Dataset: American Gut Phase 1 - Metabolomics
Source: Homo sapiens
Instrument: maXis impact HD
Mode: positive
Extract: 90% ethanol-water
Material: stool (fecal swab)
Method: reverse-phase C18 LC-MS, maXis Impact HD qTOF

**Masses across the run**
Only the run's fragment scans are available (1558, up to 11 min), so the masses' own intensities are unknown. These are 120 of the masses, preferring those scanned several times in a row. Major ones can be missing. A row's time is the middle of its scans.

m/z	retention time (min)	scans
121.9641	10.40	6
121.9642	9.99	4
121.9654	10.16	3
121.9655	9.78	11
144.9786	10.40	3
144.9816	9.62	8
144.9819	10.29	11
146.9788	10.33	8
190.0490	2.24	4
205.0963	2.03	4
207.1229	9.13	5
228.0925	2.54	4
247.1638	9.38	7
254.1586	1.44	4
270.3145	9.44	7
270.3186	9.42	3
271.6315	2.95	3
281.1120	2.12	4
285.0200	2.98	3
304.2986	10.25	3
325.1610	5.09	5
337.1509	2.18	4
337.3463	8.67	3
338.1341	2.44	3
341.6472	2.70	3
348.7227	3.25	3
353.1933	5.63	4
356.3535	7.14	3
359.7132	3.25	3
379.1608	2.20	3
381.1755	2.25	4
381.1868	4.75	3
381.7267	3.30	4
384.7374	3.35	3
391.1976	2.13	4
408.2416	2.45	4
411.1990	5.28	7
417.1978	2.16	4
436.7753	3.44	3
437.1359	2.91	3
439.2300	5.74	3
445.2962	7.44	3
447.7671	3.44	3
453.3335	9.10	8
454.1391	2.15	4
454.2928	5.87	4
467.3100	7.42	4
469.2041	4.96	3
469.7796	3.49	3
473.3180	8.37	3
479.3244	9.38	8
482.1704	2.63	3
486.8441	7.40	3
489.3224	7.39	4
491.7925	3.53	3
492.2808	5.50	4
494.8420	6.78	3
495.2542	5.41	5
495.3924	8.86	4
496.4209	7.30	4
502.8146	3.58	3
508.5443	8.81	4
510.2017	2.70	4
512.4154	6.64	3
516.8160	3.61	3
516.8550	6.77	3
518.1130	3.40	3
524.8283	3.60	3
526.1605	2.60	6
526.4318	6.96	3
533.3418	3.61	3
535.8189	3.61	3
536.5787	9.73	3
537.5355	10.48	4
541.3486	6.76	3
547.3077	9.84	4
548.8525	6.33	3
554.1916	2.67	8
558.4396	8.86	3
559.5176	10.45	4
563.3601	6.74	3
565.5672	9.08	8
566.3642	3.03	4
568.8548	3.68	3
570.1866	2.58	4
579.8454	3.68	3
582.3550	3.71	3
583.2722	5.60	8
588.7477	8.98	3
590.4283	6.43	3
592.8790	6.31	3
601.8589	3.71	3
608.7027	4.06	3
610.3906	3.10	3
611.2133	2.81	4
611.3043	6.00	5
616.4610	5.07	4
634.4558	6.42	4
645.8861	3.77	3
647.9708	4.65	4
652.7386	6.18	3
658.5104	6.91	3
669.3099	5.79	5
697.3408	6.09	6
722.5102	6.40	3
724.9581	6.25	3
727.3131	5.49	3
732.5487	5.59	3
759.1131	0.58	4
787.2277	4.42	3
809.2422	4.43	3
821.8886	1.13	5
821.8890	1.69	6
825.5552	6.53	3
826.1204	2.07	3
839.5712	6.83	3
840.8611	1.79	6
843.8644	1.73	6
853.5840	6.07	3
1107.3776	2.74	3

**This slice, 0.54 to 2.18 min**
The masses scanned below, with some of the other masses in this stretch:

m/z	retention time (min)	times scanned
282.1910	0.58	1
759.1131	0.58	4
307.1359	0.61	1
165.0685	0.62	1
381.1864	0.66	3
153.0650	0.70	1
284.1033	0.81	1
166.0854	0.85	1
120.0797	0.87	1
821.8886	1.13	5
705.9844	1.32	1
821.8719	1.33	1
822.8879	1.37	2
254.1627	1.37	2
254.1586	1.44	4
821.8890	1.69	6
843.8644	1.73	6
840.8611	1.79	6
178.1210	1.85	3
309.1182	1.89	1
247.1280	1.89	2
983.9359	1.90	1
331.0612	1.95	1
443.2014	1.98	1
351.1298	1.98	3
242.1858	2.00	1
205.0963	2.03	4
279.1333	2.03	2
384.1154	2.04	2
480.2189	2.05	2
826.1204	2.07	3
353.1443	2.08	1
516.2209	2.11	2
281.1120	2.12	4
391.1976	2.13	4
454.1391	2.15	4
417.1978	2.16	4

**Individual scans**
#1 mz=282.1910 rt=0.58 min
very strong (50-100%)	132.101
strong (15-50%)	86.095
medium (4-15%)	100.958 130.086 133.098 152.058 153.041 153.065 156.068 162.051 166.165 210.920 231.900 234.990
Likely formula C12H27NO6 ([M+H]+, ion C12H28NO6+). A better scan would help confirm this.
Possible structures for C12H27NO6 [M+H]+ (probability): 0.13 OCCOCCOCCOCCN(CCO)CCO; 0.05 OCCOCCNCCOCCOCCOCCO; 0.82 not listed
Annotated peaks: 130.086 = C6H12NO2+; 132.101 = C6H14NO2+

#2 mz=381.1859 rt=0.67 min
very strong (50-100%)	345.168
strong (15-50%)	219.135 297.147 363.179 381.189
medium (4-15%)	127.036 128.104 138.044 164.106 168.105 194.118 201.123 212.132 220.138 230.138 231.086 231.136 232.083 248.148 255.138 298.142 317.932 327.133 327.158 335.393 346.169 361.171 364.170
Ion formula probably C15H29N2O9+. A better scan would help confirm this.

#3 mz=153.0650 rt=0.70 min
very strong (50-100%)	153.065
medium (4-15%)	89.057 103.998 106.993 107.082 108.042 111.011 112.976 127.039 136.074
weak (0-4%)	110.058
Ion formula probably C7H9N2O2+. A better scan would help confirm this.

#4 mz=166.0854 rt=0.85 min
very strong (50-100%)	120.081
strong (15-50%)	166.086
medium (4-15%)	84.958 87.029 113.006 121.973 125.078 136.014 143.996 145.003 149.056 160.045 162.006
Likely formula C9H11NO2 ([M+H]+, ion C9H12NO2+).
Possible structures for C9H11NO2 [M+H]+ (probability): 0.43 Phenylalanine, NC(Cc1ccccc1)C(=O)O; 0.57 not listed
Annotated peaks: 120.081 = C8H10N+; 166.086 = precursor

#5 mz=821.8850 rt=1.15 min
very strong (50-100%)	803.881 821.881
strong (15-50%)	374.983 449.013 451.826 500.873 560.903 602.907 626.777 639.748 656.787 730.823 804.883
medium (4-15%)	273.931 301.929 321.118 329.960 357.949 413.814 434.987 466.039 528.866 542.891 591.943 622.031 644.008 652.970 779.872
Neutral losses: C2H2O to 779.872, C3H9NO2 to 730.823. No confident formula. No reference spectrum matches.

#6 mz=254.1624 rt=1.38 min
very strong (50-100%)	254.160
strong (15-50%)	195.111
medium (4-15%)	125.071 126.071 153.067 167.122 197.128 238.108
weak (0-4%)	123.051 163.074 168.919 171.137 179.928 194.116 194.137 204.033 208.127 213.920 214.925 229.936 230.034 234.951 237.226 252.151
Likely formula C11H19N5O2 ([M+H]+, ion C11H20N5O2+). A better scan would help confirm this.
Possible structures for C11H19N5O2 [M+H]+ (probability): 0.36 Verpacamide A, NC(N)=NCCCC1NC(=O)C2CCCN2C1=O; 0.64 not listed
Annotated peaks: 125.071 = C6H9N2O+; 195.111 = C8H13N5O+•; 197.128 = C10H17N2O2+; 254.160 = precursor

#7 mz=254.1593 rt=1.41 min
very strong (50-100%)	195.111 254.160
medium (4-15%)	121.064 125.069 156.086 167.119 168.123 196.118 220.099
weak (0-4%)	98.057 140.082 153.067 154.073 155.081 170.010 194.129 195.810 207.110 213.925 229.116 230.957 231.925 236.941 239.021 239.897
Likely formula C11H19N5O2 ([M+H]+, ion C11H20N5O2+). A better scan would help confirm this.
Possible structures for C11H19N5O2 [M+H]+ (probability): 0.47 Verpacamide A, NC(N)=NCCCC1NC(=O)C2CCCN2C1=O; 0.53 not listed
Annotated peaks: 121.064 = C8H9O+; 140.082 = C6H10N3O+; 154.073 = C5H8N5O+; 155.081 = C7H11N2O2+; 194.129 = C10H16N3O+; 195.111 = C10H15N2O2+; 196.118 = C8H14N5O+; 254.160 = precursor

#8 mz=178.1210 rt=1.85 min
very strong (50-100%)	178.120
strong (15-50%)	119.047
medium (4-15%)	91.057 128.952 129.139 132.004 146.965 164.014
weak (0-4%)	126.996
Neutral losses: C3H9N to 119.047. No confident formula. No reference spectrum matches.

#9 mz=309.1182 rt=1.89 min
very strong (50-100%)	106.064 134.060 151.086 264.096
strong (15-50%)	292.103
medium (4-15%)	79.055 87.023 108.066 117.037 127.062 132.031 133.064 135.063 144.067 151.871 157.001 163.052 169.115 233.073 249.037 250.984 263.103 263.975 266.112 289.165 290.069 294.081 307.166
Neutral losses: CH3NO to 264.096. By mass alone: 108.066 C3H10NO3+. No confident formula. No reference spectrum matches.

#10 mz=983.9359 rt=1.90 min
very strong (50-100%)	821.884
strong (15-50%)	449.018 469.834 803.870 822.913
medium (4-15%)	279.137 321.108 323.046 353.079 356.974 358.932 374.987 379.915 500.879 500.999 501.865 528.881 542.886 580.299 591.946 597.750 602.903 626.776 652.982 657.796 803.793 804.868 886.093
Ion formula probably C65H123O5+.

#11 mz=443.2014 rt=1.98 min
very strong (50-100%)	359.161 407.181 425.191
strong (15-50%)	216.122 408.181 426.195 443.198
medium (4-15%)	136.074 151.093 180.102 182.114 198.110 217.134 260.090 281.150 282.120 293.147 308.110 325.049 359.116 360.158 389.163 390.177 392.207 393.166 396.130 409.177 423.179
Likely formula C20H30N2O9 ([M+H]+, ion C20H31N2O9+).
Possible structures for C20H30N2O9 [M+H]+ (probability): 0.17 CC(C)C(NCC1(O)OCC(O)C(O)C1O)C(=O)NC(Cc1ccc(O)cc1)C(=O)O; 0.08 CC(C)C(NCC(=O)C(O)C(O)C(O)CO)C(=O)NC(Cc1ccc(O)cc1)C(=O)O (in silico); 0.75 not listed
Annotated peaks: 180.102 = C10H14NO2+; 216.122 = C10H18NO4+; 217.134 = C13H17N2O+; 260.090 = C11H16O7+•; 281.150 = C14H21N2O4+; 359.161 = C19H23N2O5+; 393.166 = C19H25N2O7+; 407.181 = C20H27N2O7+; 425.191 = C20H29N2O8+; 443.198 = precursor

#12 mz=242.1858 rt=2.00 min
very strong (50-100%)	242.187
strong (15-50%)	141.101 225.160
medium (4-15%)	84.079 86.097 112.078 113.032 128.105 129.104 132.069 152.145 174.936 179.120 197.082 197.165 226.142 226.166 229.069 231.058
Ion formula probably C12H24N3O2+. A better scan would help confirm this.

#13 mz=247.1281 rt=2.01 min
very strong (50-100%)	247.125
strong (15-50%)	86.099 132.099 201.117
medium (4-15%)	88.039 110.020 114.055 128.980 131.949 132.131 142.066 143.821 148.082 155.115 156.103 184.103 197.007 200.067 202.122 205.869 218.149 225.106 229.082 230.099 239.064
By mass alone: 142.066 C10H8N+, 114.055 C5H8NO2+, 88.039 C3H6NO2+. No confident formula. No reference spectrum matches.

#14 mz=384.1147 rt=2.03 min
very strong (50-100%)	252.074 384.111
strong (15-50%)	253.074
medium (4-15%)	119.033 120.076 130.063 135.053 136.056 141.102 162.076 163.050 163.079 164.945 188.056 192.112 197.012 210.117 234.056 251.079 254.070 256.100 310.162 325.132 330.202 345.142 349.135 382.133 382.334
By mass alone: 141.102 C7H13N2O+. No confident formula. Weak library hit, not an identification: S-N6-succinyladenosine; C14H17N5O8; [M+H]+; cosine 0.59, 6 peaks.

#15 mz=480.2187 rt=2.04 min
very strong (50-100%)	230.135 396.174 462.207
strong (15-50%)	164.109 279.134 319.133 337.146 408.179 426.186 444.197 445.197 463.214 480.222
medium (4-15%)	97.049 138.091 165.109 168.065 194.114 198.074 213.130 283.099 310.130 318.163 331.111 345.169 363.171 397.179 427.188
Likely formula C19H33N3O11 ([M+H]+, ion C19H34N3O11+).
Possible structures for C19H33N3O11 [M+H]+ (probability): 0.12 CC(C)CC(NCC(=O)C(O)C(O)C(O)CO)C(=O)NC(CC(=O)O)C(=O)NC(C)C(=O)O (in silico); 0.88 not listed
Annotated peaks: 138.091 = C8H12NO+; 168.065 = C8H10NO3+; 319.133 = C9H23N2O10+; 331.111 = C13H19N2O8+; 345.169 = C18H23N3O4+•; 426.186 = C19H28N3O8+; 444.197 = C19H30N3O9+; 462.207 = C19H32N3O10+; 463.214 = C19H33N3O10+•; 480.222 = precursor

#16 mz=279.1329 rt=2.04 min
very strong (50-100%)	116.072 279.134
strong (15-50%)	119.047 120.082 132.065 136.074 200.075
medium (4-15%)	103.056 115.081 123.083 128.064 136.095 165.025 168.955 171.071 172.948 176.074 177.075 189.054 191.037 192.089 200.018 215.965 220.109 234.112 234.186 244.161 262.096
Ion formula probably C14H19N2O4+.

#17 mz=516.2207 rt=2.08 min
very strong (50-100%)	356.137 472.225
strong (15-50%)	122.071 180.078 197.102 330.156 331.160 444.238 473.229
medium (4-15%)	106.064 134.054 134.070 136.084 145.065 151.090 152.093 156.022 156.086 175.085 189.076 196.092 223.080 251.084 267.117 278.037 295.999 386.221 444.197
By mass alone: 134.070 C7H8N3+, 122.071 C6H8N3+, 106.064 C7H8N+. No confident formula. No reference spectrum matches.

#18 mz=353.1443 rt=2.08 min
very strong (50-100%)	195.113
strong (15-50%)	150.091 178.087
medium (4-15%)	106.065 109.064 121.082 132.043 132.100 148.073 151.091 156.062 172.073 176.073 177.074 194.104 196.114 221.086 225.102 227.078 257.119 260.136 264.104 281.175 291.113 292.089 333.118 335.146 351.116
Likely formula C15H20N4O6 ([M+H]+, ion C15H21N4O6+). A better scan would help confirm this.
Annotated peaks: 106.065 = C7H8N+; 109.064 = C7H9O+; 150.091 = C9H12NO+; 195.113 = C10H15N2O2+; 225.102 = C14H13N2O+

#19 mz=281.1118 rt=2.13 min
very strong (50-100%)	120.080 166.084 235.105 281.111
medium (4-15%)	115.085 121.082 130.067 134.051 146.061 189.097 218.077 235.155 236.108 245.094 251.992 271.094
The ion is C13H17N2O5+. A better scan would help confirm this.

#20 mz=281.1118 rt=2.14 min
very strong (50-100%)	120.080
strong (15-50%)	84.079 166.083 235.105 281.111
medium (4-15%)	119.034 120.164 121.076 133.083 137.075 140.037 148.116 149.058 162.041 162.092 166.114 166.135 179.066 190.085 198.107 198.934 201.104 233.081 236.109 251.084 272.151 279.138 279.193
Ion formula probably C13H17N2O5+.

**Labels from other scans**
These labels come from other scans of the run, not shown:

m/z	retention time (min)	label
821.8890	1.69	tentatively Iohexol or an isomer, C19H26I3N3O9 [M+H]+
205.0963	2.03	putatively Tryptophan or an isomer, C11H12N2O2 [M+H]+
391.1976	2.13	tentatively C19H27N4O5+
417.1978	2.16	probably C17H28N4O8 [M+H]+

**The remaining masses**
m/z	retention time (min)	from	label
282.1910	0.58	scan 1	probably C12H27NO6 [M+H]+
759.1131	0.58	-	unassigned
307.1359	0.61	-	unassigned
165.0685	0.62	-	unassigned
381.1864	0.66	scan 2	tentatively C15H29N2O9+
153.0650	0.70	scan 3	tentatively C7H9N2O2+
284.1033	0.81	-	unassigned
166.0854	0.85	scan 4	probably C9H11NO2 [M+H]+
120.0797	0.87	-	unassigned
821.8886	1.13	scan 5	unassigned
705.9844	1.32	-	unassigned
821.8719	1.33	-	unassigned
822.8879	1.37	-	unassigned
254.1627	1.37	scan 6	probably C11H19N5O2 [M+H]+
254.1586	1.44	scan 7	probably C11H19N5O2 [M+H]+
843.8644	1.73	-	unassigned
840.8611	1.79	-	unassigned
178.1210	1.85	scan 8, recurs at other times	unassigned (perhaps background, or a peak's tail)
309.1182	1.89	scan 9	unassigned
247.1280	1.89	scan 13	unassigned
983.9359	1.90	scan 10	tentatively C65H123O5+
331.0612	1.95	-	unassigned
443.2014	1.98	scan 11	probably C20H30N2O9 [M+H]+
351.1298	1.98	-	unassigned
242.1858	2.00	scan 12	tentatively C12H24N3O2+
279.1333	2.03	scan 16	tentatively C14H19N2O4+
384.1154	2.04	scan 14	unassigned
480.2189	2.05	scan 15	probably C19H33N3O11 [M+H]+
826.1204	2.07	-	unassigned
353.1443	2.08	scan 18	probably C15H20N4O6 [M+H]+
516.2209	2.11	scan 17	unassigned
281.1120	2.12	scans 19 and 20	probably C13H17N2O5+
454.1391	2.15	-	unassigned